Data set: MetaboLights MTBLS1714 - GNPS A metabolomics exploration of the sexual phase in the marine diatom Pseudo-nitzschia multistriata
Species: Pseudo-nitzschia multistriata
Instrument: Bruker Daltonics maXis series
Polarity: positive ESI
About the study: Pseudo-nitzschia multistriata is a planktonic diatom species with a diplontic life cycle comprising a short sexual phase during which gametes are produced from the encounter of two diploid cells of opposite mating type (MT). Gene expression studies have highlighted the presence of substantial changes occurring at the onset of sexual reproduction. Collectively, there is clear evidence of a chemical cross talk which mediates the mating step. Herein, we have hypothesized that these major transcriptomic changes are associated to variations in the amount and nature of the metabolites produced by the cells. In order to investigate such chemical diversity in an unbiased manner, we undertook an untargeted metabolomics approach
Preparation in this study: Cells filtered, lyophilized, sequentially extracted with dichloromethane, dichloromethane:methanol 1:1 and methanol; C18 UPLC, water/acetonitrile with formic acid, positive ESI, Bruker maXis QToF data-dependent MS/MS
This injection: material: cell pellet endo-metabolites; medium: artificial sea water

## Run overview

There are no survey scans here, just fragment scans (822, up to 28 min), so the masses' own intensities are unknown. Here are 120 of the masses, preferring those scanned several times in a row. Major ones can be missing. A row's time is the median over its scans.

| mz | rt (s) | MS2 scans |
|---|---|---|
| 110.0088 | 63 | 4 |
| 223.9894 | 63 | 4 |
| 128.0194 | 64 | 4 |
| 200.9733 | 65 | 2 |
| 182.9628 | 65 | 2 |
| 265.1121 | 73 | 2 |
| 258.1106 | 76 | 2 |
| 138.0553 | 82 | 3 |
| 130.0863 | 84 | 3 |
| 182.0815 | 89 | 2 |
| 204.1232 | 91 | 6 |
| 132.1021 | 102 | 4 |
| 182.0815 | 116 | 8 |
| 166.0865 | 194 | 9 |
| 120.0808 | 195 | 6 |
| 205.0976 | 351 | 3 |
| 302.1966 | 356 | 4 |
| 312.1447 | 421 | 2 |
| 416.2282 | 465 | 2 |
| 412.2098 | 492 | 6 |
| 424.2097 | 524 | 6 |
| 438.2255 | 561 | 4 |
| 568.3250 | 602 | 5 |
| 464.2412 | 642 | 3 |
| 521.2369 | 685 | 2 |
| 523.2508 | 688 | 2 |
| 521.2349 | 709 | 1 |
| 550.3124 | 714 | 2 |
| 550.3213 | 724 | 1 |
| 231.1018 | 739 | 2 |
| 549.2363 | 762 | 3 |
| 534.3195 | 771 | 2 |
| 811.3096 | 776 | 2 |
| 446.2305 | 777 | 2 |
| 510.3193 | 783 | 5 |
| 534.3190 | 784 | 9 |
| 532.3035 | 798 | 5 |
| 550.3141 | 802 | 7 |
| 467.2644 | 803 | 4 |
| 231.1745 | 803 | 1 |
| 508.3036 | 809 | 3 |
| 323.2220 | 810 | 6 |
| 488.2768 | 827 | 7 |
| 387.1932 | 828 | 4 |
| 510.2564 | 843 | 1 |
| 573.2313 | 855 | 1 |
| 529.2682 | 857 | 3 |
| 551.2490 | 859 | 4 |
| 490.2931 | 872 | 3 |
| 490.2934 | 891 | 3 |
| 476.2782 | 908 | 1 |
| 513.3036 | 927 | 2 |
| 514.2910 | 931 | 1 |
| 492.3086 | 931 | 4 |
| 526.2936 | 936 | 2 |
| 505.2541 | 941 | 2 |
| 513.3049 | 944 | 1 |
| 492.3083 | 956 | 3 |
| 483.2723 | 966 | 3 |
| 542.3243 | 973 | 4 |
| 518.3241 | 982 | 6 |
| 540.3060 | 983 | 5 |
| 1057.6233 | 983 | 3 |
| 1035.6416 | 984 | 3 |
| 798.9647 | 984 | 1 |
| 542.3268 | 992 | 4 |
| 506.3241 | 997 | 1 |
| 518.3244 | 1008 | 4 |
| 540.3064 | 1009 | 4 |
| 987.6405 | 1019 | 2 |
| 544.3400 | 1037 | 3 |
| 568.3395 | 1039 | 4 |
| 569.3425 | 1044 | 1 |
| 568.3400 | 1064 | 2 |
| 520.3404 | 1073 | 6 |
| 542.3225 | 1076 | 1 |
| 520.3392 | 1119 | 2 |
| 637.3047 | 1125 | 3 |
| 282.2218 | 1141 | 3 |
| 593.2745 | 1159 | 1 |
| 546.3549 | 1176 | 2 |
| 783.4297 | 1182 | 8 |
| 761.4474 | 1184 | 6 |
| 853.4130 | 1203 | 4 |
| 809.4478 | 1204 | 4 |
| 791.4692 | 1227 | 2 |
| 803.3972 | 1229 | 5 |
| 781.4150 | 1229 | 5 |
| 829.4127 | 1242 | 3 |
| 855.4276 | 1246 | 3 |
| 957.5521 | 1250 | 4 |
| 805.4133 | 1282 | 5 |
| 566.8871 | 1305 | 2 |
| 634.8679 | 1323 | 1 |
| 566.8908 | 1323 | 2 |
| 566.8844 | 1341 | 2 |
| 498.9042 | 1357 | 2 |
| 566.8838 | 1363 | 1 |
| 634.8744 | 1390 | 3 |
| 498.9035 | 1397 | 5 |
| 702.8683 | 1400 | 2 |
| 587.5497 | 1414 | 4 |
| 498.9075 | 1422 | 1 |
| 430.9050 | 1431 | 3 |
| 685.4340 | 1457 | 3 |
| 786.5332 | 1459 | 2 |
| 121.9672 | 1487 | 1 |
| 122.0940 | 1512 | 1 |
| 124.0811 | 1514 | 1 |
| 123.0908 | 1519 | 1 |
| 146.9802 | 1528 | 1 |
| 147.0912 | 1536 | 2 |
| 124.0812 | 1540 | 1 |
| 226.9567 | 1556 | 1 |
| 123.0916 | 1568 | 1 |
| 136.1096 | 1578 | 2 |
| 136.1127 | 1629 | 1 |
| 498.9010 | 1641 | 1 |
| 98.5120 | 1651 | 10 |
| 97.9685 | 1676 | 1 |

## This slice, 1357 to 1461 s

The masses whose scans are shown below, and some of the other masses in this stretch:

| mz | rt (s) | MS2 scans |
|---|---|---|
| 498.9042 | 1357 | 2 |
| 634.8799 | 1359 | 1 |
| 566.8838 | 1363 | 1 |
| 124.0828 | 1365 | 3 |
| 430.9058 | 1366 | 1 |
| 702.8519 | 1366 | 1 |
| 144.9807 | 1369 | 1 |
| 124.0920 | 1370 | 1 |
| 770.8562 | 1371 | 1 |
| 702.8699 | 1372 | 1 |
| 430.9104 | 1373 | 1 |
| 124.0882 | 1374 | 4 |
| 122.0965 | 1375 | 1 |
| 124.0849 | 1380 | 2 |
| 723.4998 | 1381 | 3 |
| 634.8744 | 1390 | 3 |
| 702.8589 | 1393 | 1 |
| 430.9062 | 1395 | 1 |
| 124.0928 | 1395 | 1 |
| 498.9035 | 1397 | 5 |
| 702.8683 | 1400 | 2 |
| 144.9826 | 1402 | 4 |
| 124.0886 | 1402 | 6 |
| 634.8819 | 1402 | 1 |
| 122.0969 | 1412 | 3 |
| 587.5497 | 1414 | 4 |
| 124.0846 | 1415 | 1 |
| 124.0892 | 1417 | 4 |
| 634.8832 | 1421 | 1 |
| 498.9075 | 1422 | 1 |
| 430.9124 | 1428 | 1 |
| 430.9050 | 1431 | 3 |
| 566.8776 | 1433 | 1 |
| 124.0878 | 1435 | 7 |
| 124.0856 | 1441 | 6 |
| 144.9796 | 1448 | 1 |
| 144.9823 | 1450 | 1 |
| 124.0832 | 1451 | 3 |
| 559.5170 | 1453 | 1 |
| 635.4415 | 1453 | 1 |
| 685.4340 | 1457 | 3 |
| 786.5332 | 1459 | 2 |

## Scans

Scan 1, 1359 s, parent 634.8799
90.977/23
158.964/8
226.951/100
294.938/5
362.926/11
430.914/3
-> Likely salt cluster ion.

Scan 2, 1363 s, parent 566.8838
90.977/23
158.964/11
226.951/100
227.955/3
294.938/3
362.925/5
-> Likely inorganic or metal-containing ion.

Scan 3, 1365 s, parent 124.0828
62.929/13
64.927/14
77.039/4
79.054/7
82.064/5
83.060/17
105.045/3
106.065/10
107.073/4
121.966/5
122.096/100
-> No confident match or formula.

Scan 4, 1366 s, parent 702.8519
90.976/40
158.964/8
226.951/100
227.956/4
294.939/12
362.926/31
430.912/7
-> Likely salt cluster ion: C7H14O21P2Na9+.

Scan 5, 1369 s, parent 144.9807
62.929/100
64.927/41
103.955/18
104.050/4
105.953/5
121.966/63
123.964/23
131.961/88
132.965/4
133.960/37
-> Likely inorganic or metal-containing ion.

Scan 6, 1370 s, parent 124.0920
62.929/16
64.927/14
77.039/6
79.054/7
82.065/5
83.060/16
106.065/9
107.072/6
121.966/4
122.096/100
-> Unassigned.

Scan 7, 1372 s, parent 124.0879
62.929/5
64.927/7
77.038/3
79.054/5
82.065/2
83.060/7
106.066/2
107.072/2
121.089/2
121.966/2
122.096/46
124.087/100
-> Ion formula probably C6H10N3+.

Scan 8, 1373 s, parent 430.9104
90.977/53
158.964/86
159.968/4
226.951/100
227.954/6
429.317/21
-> Likely salt cluster ion.

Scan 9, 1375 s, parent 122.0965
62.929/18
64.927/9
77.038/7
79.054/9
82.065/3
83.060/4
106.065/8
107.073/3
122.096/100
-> Likely formula C8H11N ([M+H]+, ion C8H12N+).

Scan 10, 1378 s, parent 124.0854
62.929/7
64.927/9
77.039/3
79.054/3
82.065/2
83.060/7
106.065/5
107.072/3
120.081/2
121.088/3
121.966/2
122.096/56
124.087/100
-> Small ions: 83.060 C4H7N2+, 79.054 C6H7+, 77.039 C6H5+.

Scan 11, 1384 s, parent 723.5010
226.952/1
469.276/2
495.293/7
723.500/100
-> Ion formula probably C39H72NaO10+.
Assigned peaks:
- m/z 469.276 C23H42NaO8+
- m/z 495.293 C25H44NaO8+
- m/z 723.500 precursor

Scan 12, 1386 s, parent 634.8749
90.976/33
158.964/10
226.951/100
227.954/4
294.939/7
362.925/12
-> Likely salt cluster ion.

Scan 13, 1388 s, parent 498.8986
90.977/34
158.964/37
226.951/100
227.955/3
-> Likely salt cluster ion.

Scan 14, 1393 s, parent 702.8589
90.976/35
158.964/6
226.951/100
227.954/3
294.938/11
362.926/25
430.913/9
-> Likely salt cluster ion. This scan alone may not settle the call.

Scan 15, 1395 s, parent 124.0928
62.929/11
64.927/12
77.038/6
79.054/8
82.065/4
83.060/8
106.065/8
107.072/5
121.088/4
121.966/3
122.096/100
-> Unassigned.

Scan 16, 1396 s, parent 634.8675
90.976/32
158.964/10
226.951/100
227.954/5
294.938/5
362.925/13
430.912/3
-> Likely inorganic or metal-containing ion.

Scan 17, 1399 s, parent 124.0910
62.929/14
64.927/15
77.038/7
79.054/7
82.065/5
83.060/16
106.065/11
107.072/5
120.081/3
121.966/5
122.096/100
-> Unknown.

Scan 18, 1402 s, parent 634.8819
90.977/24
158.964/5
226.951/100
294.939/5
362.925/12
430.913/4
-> Likely inorganic or metal-containing ion.

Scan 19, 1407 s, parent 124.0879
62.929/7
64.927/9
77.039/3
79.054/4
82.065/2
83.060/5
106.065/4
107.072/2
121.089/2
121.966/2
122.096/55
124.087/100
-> Ion formula probably C6H10N3+.

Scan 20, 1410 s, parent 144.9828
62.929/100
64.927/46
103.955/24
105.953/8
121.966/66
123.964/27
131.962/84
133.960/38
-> Likely inorganic or metal-containing ion.

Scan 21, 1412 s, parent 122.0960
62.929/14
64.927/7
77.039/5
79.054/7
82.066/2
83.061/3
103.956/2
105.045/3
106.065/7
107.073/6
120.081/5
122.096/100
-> Likely formula C8H11N ([M+H]+, ion C8H12N+).

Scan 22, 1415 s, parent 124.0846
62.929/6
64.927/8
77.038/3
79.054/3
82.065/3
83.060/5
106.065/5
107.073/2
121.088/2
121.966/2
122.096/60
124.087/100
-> Unknown.

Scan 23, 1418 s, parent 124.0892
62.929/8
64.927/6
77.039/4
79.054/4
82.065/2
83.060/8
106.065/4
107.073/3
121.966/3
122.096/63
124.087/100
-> Small ions: 79.054 C6H7+.

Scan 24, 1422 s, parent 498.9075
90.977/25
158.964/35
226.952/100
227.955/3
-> Likely inorganic or metal-containing ion.

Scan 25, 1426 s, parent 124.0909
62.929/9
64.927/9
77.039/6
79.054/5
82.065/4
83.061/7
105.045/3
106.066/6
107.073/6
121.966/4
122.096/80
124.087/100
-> Unassigned.

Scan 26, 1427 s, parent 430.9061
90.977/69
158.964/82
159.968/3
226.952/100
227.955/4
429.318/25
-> Likely inorganic or metal-containing ion.

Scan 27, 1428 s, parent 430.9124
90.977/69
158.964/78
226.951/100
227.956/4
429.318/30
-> Likely salt cluster ion.

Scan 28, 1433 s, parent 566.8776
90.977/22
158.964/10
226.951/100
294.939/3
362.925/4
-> Likely inorganic or metal-containing ion.

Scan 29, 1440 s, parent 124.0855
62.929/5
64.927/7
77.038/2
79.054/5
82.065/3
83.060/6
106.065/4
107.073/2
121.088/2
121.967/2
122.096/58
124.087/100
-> Small ions: 83.060 C4H7N2+, 79.054 C6H7+.

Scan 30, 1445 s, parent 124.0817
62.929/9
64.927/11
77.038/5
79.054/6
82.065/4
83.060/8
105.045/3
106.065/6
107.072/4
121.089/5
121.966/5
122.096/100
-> Unassigned.

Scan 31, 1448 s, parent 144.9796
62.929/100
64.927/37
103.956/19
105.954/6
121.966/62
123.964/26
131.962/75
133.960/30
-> Likely inorganic or metal-containing ion.

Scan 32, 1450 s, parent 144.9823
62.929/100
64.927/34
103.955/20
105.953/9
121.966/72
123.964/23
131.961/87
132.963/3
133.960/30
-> Likely inorganic or metal-containing ion.

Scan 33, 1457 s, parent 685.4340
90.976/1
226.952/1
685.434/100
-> Ion formula C42H63NaO4P+; adduct and structure open. This ion alone may not settle the call.

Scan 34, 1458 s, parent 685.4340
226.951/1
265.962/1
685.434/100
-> Ion formula C42H63NaO4P+; adduct and structure open. This ion alone may not settle the call.

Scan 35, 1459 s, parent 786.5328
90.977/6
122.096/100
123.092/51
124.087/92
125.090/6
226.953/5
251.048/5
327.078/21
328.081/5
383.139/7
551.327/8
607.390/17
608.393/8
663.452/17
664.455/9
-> Small ions: 124.087 C6H10N3+, 123.092 C7H11N2+, 122.096 C8H12N+.

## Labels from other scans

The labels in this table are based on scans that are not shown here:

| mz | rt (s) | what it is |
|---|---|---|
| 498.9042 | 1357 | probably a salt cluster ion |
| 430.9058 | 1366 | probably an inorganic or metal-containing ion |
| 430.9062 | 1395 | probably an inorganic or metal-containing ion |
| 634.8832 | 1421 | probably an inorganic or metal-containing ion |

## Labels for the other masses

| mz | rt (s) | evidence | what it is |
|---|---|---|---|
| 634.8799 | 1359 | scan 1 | probably a salt cluster ion |
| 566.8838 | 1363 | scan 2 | probably an inorganic or metal-containing ion |
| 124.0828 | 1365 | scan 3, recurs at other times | unknown (perhaps background, or a peak's tail) |
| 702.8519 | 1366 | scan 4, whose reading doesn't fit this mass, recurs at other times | unknown (perhaps background, or a peak's tail) |
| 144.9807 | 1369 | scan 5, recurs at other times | probably an inorganic or metal-containing ion (perhaps background, or a peak's tail) |
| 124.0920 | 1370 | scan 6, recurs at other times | unknown (perhaps background, or a peak's tail) |
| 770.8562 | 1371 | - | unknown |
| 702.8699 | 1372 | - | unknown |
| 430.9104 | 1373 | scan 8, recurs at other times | probably a salt cluster ion (perhaps background, or a peak's tail) |
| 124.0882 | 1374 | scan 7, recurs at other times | tentatively C6H10N3+ (perhaps background, or a peak's tail) |
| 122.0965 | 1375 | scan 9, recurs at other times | probably C8H11N [M+H]+ (perhaps background, or a peak's tail) |
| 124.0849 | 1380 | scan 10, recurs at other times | unknown (perhaps background, or a peak's tail) |
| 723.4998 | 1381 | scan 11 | tentatively C39H72NaO10+ |
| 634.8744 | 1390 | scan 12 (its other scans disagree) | probably a salt cluster ion |
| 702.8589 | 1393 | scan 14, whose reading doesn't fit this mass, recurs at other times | unknown (perhaps background, or a peak's tail) |
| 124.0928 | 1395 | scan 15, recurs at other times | unknown (perhaps background, or a peak's tail) |
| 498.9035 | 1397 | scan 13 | probably a salt cluster ion |
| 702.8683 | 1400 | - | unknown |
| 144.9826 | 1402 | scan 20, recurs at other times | probably an inorganic or metal-containing ion (perhaps background, or a peak's tail) |
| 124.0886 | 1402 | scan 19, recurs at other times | tentatively C6H10N3+ (perhaps background, or a peak's tail) |
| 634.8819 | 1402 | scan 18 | probably an inorganic or metal-containing ion |
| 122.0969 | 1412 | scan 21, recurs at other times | probably C8H11N [M+H]+ (perhaps background, or a peak's tail) |
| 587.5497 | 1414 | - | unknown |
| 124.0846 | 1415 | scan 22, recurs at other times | unknown (perhaps background, or a peak's tail) |
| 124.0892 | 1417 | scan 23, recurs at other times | unknown (perhaps background, or a peak's tail) |
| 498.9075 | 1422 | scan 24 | probably an inorganic or metal-containing ion |
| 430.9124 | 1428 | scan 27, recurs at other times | probably a salt cluster ion (perhaps background, or a peak's tail) |
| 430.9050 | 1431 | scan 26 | probably an inorganic or metal-containing ion |
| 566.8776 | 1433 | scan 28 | probably an inorganic or metal-containing ion |
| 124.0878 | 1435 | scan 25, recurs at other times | unknown (perhaps background, or a peak's tail) |
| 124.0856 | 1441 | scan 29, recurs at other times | unknown (perhaps background, or a peak's tail) |
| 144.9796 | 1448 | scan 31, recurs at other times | probably an inorganic or metal-containing ion (perhaps background, or a peak's tail) |
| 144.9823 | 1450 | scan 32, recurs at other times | probably an inorganic or metal-containing ion (perhaps background, or a peak's tail) |
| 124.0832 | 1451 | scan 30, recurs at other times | unknown (perhaps background, or a peak's tail) |
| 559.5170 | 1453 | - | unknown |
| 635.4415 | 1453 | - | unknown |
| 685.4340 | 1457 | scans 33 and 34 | probably C42H63NaO4P+ |
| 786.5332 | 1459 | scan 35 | unknown |